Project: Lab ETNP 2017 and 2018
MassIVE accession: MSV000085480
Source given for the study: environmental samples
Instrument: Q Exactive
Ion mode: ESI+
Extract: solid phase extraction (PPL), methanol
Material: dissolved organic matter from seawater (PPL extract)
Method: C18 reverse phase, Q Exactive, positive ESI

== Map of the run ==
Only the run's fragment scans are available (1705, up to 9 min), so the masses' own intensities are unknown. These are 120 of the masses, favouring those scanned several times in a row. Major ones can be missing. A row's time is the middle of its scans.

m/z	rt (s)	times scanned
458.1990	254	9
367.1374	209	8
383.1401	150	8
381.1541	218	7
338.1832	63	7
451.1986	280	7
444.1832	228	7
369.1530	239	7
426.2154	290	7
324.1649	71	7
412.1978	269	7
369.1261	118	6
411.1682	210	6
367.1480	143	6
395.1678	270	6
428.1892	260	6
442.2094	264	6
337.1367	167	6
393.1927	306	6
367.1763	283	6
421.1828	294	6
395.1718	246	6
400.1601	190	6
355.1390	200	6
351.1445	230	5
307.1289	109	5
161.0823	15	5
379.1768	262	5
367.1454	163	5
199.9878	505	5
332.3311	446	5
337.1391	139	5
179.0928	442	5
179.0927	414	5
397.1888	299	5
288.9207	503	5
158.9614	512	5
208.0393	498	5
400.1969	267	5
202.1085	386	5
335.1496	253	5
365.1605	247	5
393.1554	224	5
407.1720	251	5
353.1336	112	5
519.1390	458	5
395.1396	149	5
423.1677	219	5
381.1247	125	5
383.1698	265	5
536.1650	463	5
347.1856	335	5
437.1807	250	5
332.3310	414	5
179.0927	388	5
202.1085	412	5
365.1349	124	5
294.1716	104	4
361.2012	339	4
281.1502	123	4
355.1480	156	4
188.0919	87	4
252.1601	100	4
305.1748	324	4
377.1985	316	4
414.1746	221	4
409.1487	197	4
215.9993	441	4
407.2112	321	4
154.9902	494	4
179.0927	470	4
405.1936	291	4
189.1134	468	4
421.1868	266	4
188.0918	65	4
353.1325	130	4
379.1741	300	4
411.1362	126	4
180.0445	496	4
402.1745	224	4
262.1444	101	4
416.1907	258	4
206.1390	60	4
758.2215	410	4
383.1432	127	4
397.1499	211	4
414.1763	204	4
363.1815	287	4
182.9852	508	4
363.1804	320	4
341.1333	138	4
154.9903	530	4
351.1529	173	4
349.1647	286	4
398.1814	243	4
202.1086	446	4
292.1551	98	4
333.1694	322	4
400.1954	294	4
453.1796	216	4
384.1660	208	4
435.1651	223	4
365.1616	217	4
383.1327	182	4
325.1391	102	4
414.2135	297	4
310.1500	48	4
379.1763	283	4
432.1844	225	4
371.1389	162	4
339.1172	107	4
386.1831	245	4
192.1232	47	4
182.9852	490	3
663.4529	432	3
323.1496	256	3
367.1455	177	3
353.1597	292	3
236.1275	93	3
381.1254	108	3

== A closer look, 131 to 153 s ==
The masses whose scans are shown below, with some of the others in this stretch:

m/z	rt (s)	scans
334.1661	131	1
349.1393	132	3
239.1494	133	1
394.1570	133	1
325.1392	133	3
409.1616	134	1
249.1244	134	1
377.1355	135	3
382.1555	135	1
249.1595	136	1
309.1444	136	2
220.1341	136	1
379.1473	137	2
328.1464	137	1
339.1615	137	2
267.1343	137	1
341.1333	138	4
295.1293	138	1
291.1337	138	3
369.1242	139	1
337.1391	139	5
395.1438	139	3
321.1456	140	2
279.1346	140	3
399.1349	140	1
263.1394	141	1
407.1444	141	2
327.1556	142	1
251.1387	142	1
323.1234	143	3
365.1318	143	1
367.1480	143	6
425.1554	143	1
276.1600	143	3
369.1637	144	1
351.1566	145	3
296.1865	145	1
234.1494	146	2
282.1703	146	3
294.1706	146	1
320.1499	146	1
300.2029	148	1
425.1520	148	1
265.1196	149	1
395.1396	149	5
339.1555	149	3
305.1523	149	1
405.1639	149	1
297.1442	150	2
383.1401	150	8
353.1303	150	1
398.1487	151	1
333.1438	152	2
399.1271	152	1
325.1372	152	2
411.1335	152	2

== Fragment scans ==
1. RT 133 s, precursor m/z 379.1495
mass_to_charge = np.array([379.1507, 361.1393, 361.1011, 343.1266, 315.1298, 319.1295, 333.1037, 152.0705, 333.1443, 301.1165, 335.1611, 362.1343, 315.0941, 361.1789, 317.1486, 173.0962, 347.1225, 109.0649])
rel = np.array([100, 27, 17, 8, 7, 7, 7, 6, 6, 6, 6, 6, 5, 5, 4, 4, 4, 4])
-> Tentative composition C18H23N2O7+. (p = 0.67).
Assigned peaks:
  379.1507 = C18H23N2O7+ (precursor)
  361.1393 = C18H21N2O6+ (H2O lost)
  347.1225 = C17H19N2O6+ (CH4O lost)
  335.1611 = C17H23N2O5+ (CO2 lost)
  333.1443 = C17H21N2O5+ (CH2O2 lost)
  319.1295 = C16H19N2O5+ (C2H4O2 lost)
  317.1486 = C17H21N2O4+ (CH2O3 lost)
  301.1165 = C13H19NO7+•
  173.0962 = C12H13O+
  152.0705 = C8H10NO2+
  109.0649 = C7H9O+

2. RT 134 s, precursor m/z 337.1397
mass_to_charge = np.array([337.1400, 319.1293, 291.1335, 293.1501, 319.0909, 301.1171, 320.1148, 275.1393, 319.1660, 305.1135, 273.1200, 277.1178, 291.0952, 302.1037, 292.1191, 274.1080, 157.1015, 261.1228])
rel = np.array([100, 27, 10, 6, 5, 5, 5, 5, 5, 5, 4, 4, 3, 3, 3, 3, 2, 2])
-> Tentative composition C16H21N2O6+. (p = 0.85).
Assigned peaks:
  337.1400 = C16H21N2O6+ (precursor)
  319.1293 = C16H19N2O5+ (H2O lost)
  305.1135 = C15H17N2O5+ (CH4O lost)
  301.1171 = C16H17N2O4+ (2 H2O lost)
  293.1501 = C15H21N2O4+ (CO2 lost)
  292.1191 = C15H18NO5+ (CH3NO lost)
  291.1335 = C15H19N2O4+ (CH2O2 lost)
  277.1178 = C14H17N2O4+ (C2H4O2 lost)
  275.1393 = C15H19N2O3+ (CH2O3 lost)
  274.1080 = C15H16NO4+ (CH5NO2 lost)
  273.1200 = C12H19NO6+•
  261.1228 = C14H17N2O3+ (C2H4O3 lost)
  157.1015 = C12H13+

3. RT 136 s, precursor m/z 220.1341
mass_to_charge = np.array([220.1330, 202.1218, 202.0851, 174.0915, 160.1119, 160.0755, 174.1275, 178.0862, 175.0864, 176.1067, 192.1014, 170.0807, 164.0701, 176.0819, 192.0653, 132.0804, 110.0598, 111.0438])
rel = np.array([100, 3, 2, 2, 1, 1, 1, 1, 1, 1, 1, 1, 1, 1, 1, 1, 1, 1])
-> C13H18NO2+; most likely C13H17NO2 as [M+H]+. No structure assigned. (p = 0.75).
Possible structures for C13H17NO2 [M+H]+ (probability):
  Dihydrosecurinine, O=C1CC2=CCC3CC2(O1)C1CCCCN31 0.17
  not listed 0.83
Assigned peaks:
  220.1330 = C13H18NO2+ (precursor)
  202.1218 = C13H16NO+ (H2O lost)
  192.1014 = C11H14NO2+ (C2H4 lost)
  178.0862 = C10H12NO2+ (C3H6 lost)
  176.1067 = C11H14NO+ (C2H4O lost)
  174.1275 = C12H16N+ (CH2O2 lost)
  174.0915 = C11H12NO+ (C2H6O lost)
  164.0701 = C9H10NO2+ (C4H8 lost)
  160.1119 = C11H14N+ (C2H4O2 lost)
  160.0755 = C10H10NO+ (C3H8O lost)
  132.0804 = C9H10N+ (C4H8O2 lost)
  111.0438 = C6H7O2+
  110.0598 = C6H8NO+

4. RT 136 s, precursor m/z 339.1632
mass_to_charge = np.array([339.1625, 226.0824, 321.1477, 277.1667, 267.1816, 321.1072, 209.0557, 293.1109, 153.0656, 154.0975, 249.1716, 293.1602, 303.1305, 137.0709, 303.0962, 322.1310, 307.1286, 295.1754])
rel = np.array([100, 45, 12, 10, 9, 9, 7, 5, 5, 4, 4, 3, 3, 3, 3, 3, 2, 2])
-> Low-mass fragments fit 154.0975 C7H12N3O+, 153.0656 C7H9N2O2+, 137.0709 C7H9N2O+. No formula scored well. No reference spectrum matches.

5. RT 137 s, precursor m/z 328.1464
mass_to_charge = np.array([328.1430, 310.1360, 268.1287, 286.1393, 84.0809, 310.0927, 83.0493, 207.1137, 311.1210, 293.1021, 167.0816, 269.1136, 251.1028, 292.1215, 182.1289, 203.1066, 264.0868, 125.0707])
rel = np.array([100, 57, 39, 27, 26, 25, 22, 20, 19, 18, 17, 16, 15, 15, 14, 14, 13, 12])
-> Precursor loses NH3 to 311.1210, H2O to 310.1360. Low-mass fragments fit 125.0707 C6H9N2O+, 84.0809 C5H10N+, 83.0493 C5H7O+. Possible markers: 84.0809 (lysine or pipecolate immonium). No formula scored well. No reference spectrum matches.

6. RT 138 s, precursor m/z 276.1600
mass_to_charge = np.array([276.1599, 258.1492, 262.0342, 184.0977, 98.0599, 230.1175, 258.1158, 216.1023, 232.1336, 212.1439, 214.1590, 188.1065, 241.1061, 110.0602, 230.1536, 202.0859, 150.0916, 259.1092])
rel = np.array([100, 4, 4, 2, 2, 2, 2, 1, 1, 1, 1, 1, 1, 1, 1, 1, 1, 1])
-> Ion formula C16H22NO3+; adduct and structure open. (p = 1.00).
Possible structures for C16H21NO3 [M+H]+ (probability):
  Annotine, CC12CC34C5CCCN3CC=CC4(O)C1CC5OC2=O 0.11
  O=C1CC2=C(CCCN3CCC4=CCC(O)CC423)CO1 0.09
  Annotinine, CC1CC23C4CCCN2CC2OC2C13C1CC4OC1=O 0.08
  not listed 0.72
Assigned peaks:
  276.1599 = C16H22NO3+ (precursor)
  258.1492 = C16H20NO2+ (H2O lost)
  232.1336 = C14H18NO2+ (C2H4O lost)
  230.1536 = C15H20NO+ (CH2O2 lost)
  230.1175 = C14H16NO2+ (C2H6O lost)
  216.1023 = C13H14NO2+ (C3H8O lost)
  214.1590 = C15H20N+ (CH2O3 lost)
  212.1439 = C15H18N+ (CH2O2 + H2O lost)
  202.0859 = C12H12NO2+ (C4H10O lost)
  188.1065 = C12H14NO+ (C4H8O2 lost)
  184.0977 = C9H14NO3+ (C7H8 lost)
  150.0916 = C9H12NO+
  110.0602 = C6H8NO+
  98.0599 = C5H8NO+

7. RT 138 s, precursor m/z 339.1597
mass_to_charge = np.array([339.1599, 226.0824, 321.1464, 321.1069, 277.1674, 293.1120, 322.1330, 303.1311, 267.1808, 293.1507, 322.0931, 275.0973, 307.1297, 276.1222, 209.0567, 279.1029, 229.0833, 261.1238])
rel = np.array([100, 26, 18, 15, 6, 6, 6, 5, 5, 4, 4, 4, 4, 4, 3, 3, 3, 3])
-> Likely metal adduct ion. (p = 0.58)

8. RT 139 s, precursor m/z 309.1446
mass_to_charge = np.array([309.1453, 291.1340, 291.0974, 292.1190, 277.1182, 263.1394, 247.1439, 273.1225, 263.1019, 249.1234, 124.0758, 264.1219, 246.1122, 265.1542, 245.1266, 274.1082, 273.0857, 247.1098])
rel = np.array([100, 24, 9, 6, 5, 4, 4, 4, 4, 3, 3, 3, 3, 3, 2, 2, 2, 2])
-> Ion formula C15H21N2O5+; adduct and structure open. (p = 1.00).
Assigned peaks:
  309.1453 = C15H21N2O5+ (precursor)
  292.1190 = C15H18NO5+ (NH3 lost)
  291.1340 = C15H19N2O4+ (H2O lost)
  277.1182 = C14H17N2O4+ (CH4O lost)
  274.1082 = C15H16NO4+ (H2O + NH3 lost)
  273.1225 = C15H17N2O3+ (2 H2O lost)
  265.1542 = C14H21N2O3+ (CO2 lost)
  263.1394 = C14H19N2O3+ (CH2O2 lost)
  263.1019 = C13H15N2O4+ (C2H6O lost)
  249.1234 = C13H17N2O3+ (C2H4O2 lost)
  247.1439 = C14H19N2O2+ (CH2O3 lost)
  246.1122 = C14H16NO3+ (CH5NO2 lost)
  124.0758 = C7H10NO+

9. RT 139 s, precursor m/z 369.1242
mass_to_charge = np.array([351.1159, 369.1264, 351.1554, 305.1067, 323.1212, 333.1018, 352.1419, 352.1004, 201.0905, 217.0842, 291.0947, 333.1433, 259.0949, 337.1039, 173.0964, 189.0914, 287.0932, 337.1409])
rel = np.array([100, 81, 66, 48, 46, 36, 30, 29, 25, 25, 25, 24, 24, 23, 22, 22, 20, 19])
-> No formula scored well. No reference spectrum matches.

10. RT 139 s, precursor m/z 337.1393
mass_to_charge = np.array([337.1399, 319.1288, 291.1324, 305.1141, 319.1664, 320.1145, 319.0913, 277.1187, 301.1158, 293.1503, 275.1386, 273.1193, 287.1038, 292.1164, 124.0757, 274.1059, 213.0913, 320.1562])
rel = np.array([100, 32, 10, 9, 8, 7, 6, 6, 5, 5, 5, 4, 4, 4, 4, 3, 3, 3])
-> Ion formula C16H21N2O6+; adduct and structure open. (p = 0.95).
Assigned peaks:
  337.1399 = C16H21N2O6+ (precursor)
  319.1288 = C16H19N2O5+ (H2O lost)
  305.1141 = C15H17N2O5+ (CH4O lost)
  293.1503 = C15H21N2O4+ (CO2 lost)
  287.1038 = C15H15N2O4+
  277.1187 = C14H17N2O4+ (C2H4O2 lost)
  275.1386 = C15H19N2O3+ (CH2O3 lost)
  213.0913 = C14H13O2+
  124.0757 = C7H10NO+

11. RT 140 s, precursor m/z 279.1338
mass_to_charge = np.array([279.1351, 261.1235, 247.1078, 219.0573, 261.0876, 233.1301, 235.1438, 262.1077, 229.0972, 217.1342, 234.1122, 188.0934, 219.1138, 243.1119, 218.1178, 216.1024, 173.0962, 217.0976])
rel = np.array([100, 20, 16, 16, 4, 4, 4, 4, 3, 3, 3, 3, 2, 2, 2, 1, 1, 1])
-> Ion formula C14H19N2O4+; adduct and structure open. This scan alone may not settle the call. (p = 0.93).
Assigned peaks:
  279.1351 = C14H19N2O4+ (precursor)
  262.1077 = C14H16NO4+ (NH3 lost)
  261.1235 = C14H17N2O3+ (H2O lost)
  247.1078 = C13H15N2O3+ (CH4O lost)
  243.1119 = C14H15N2O2+ (2 H2O lost)
  235.1438 = C13H19N2O2+ (CO2 lost)
  234.1122 = C13H16NO3+ (CH3NO lost)
  229.0972 = C13H13N2O2+
  219.1138 = C12H15N2O2+ (C2H4O2 lost)
  218.1178 = C13H16NO2+ (CH3NO2 lost)
  217.1342 = C13H17N2O+ (CH2O3 lost)
  217.0976 = C12H13N2O2+ (C2H6O2 lost)
  216.1024 = C13H14NO2+ (CH5NO2 lost)
  173.0962 = C12H13O+

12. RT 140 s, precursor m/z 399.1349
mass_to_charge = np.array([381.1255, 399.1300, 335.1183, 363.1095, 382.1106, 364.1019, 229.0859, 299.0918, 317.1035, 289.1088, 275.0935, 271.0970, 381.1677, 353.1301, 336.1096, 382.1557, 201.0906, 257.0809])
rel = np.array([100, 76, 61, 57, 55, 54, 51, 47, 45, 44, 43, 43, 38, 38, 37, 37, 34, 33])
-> Precursor loses H2O to 381.1255, CH2O2 to 353.1301, CH2O2 + H2O to 335.1183. Formula candidates: C21H20FN2O5+ 0.68. Top candidate: [M+H]+ of C21H19FN2O5. Under C21H20FN2O5+: fragments: 381.1255 C21H18FN2O4+, 353.1301 C20H18FN2O3+, 335.1183 C20H16FN2O2+, 299.0918 C17H15O5+, 257.0809 C15H13O4+, 229.0859 C14H13O3+, 201.0906 C13H13O2+. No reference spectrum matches.

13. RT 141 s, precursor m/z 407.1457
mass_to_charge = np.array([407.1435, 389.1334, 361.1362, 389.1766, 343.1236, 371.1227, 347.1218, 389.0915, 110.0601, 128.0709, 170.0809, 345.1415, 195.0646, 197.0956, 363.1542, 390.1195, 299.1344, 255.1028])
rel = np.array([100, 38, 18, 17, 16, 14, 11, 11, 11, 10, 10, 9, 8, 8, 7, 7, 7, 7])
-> Tentative composition C19H23N2O8+. This scan alone may not settle the call. (p = 0.67).
Assigned peaks:
  407.1435 = C19H23N2O8+ (precursor)
  390.1195 = C19H20NO8+ (NH3 lost)
  389.1334 = C19H21N2O7+ (H2O lost)
  371.1227 = C19H19N2O6+ (2 H2O lost)
  363.1542 = C18H23N2O6+ (CO2 lost)
  197.0956 = C14H13O+
  195.0646 = C10H11O4+
  170.0809 = C8H12NO3+
  128.0709 = C6H10NO2+
  110.0601 = C6H8NO+

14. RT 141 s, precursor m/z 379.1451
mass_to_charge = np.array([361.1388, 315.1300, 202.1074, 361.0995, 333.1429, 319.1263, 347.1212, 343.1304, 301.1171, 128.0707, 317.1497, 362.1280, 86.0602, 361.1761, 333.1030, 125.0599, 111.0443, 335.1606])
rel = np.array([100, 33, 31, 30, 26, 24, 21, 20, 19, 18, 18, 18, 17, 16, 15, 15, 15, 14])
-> Precursor loses C2H6O to 333.1030, CH2O2 + H2O to 315.1300. Low-mass fragments fit 128.0707 C6H10NO2+, 125.0599 C7H9O2+, 111.0443 C6H7O2+, 86.0602 C4H8NO+. No formula scored well. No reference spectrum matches.

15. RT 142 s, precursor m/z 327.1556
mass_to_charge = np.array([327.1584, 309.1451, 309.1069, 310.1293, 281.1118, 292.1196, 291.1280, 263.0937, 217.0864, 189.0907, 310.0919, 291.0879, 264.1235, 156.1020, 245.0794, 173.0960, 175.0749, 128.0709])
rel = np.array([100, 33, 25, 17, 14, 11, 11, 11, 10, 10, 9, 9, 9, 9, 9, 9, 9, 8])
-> Likely calcium adduct ion: CaC12H28N2O4Na+. (p = 0.57)

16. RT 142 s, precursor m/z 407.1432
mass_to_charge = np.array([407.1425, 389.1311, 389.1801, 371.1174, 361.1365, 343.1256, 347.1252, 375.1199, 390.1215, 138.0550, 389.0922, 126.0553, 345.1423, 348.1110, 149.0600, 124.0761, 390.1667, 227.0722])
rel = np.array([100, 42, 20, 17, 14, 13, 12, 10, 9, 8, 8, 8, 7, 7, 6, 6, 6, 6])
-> Tentative composition C17H24N2NaO8+. This ion alone may not settle the call. (p = 0.82).
Assigned peaks:
  407.1425 = C17H24N2NaO8+ (precursor)
  389.1311 = C17H22N2NaO7+ (H2O lost)
  361.1365 = C16H22N2NaO6+ (CH2O2 lost)
  347.1252 = C17H19N2O6+
  345.1423 = C16H22N2NaO5+ (CH2O3 lost)
  343.1256 = C16H20N2NaO5+ (CH2O2 + H2O lost)
  149.0600 = C9H9O2+
  138.0550 = C7H8NO2+
  126.0553 = C6H8NO2+
  124.0761 = C7H10NO+

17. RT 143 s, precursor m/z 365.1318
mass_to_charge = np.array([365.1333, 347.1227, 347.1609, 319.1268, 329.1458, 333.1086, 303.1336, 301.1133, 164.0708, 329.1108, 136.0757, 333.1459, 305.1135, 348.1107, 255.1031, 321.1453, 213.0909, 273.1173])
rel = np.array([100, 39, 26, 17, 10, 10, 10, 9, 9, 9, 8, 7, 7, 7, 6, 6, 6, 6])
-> Tentative composition C15H22N2NaO7+. This ion alone may not settle the call. (p = 0.79).
Assigned peaks:
  365.1333 = C15H22N2NaO7+ (precursor)
  347.1227 = C15H20N2NaO6+ (H2O lost)
  319.1268 = C14H20N2NaO5+ (CH2O2 lost)
  305.1135 = C15H17N2O5+
  213.0909 = C14H13O2+
  164.0708 = C9H10NO2+
  136.0757 = C8H10NO+

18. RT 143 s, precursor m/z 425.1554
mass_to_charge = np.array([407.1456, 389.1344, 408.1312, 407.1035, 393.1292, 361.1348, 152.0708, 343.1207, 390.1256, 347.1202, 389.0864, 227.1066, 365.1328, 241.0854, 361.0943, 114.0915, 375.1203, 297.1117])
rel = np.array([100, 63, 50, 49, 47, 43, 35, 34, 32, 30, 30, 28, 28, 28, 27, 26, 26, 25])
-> Precursor loses H2O to 407.1456, CH4O to 393.1292, 2 H2O to 389.1344. Low-mass fragments fit 152.0708 C8H10NO2+, 114.0915 C6H12NO+. No formula scored well. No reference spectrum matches.

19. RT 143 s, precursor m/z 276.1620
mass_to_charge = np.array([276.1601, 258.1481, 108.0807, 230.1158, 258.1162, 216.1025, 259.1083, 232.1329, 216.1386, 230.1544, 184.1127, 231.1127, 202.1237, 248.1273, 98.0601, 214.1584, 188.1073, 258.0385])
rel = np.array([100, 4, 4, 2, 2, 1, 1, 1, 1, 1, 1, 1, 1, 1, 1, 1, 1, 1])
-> Low-mass fragments fit 98.0601 C5H8NO+. No formula scored well. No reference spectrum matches.

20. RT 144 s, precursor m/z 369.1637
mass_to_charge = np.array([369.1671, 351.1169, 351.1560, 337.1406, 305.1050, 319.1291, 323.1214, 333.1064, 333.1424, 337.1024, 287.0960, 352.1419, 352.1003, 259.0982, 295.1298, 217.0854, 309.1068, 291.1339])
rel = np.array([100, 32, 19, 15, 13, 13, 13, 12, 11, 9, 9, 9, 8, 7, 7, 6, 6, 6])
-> Precursor loses 2 H2O to 333.1424, C2H6O to 323.1214. No formula scored well. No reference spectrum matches.

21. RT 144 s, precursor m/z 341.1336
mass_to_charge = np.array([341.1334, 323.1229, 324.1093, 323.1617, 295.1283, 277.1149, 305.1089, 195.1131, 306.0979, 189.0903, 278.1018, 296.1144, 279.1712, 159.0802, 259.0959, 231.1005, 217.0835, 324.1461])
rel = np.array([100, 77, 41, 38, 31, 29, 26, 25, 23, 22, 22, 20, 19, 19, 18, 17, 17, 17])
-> Likely metal adduct ion. (p = 0.56)

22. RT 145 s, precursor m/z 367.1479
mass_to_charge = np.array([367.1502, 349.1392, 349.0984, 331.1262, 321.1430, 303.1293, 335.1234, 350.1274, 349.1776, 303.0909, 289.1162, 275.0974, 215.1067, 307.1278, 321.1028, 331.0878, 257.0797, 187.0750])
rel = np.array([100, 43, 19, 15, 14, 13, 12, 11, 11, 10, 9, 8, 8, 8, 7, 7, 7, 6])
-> Precursor loses 2 H2O to 331.1262, CH2O2 to 321.1430, C2H4O2 to 307.1278. No formula scored well. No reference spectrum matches.

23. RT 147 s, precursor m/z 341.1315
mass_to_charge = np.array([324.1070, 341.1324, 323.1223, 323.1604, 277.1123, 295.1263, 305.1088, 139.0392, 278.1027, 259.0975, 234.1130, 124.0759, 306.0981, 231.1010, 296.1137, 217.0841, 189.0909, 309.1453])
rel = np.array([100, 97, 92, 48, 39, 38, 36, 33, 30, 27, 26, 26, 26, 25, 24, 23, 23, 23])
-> Likely metal adduct ion. (p = 0.56)

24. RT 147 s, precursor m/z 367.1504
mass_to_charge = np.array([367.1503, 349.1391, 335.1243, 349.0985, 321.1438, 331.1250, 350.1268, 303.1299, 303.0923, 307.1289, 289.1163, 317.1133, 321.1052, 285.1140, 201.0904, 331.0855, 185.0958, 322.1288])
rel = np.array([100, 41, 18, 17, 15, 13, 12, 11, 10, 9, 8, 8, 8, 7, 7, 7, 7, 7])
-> Tentative composition C17H23N2O7+. (p = 0.69).
Assigned peaks:
  367.1503 = C17H23N2O7+ (precursor)
  349.1391 = C17H21N2O6+ (H2O lost)
  335.1243 = C16H19N2O6+ (CH4O lost)
  322.1288 = C16H20NO6+ (CH3NO lost)
  321.1438 = C16H21N2O5+ (CH2O2 lost)
  317.1133 = C16H17N2O5+
  307.1289 = C15H19N2O5+ (C2H4O2 lost)
  289.1163 = C12H19NO7+•
  201.0904 = C13H13O2+
  185.0958 = C13H13O+

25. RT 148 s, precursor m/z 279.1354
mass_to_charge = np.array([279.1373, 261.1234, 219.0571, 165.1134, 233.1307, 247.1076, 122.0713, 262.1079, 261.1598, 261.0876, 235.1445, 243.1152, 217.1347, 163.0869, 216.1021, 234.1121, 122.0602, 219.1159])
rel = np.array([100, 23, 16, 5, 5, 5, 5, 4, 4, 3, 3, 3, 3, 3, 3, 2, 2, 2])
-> Precursor loses NH3 to 262.1079, 2 H2O to 243.1152, CO2 to 235.1445, CH2O2 to 233.1307. Low-mass fragments fit 165.1134 C8H13N4+, 122.0713 C6H8N3+, 122.0602 C7H8NO+. No formula scored well. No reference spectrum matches.

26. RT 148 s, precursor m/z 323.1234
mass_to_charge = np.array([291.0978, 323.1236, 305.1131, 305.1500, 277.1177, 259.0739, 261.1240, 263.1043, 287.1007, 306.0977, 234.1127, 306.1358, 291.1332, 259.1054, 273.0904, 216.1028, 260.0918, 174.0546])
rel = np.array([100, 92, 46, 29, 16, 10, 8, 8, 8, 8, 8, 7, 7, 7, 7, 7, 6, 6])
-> Tentative composition C15H19N2O6+. (p = 0.53).
Assigned peaks:
  323.1236 = C15H19N2O6+ (precursor)
  306.0977 = C15H16NO6+ (NH3 lost)
  305.1131 = C15H17N2O5+ (H2O lost)
  291.0978 = C14H15N2O5+ (CH4O lost)
  277.1177 = C14H17N2O4+ (CH2O2 lost)
  261.1240 = C14H17N2O3+ (CH2O3 lost)
  260.0918 = C14H14NO4+ (CH5NO2 lost)
  234.1127 = C13H16NO3+ (C2H3NO3 lost)
  216.1028 = C13H14NO2+
  174.0546 = C10H8NO2+

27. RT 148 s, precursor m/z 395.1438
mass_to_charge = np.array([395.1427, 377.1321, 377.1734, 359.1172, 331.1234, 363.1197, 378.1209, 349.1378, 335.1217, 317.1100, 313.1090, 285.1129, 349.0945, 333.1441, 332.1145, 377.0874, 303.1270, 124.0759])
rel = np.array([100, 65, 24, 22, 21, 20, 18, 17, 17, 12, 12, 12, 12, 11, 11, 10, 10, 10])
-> Tentative composition C18H23N2O8+. This scan alone may not settle the call.

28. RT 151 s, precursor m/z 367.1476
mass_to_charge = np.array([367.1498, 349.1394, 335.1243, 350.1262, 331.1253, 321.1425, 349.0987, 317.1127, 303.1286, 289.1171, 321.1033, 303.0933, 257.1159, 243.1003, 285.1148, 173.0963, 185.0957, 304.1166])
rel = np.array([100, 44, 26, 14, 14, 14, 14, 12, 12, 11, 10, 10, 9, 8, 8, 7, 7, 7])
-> Precursor loses CH2O2 to 321.1425. No formula scored well. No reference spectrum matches.

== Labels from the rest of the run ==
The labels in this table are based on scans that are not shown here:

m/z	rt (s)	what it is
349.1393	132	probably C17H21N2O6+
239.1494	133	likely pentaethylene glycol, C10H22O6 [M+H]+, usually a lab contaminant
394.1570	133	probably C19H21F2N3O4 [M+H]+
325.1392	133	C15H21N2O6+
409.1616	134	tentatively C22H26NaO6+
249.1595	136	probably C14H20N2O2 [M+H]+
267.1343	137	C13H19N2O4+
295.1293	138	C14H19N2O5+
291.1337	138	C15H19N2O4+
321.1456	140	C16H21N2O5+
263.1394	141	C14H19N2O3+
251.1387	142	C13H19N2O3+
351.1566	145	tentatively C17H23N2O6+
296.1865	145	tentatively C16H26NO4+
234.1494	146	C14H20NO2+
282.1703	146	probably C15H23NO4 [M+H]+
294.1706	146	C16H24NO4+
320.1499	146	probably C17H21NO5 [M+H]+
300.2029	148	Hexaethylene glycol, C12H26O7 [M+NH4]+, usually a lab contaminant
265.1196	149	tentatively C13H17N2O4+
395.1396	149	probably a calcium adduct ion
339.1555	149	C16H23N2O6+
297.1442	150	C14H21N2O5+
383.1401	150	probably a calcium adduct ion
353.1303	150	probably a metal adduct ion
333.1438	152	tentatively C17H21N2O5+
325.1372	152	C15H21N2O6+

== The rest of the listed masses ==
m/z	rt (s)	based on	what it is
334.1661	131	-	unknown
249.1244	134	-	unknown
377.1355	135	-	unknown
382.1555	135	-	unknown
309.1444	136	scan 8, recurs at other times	C15H21N2O5+ (perhaps background, or a peak's tail)
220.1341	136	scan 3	probably C13H17NO2 [M+H]+
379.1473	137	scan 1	tentatively C18H23N2O7+
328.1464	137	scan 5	unknown
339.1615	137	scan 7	probably a metal adduct ion
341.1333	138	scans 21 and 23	probably a metal adduct ion
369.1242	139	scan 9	unknown
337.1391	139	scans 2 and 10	tentatively C16H21N2O6+
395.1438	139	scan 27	tentatively C18H23N2O8+
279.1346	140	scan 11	probably C14H19N2O4+
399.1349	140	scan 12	unknown
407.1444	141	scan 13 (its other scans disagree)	tentatively C19H23N2O8+
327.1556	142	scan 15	probably a calcium adduct ion
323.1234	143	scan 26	tentatively C15H19N2O6+
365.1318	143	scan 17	tentatively C15H22N2NaO7+
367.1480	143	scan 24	tentatively C17H23N2O7+
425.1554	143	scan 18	unknown
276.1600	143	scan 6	C16H22NO3+
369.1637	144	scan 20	unknown
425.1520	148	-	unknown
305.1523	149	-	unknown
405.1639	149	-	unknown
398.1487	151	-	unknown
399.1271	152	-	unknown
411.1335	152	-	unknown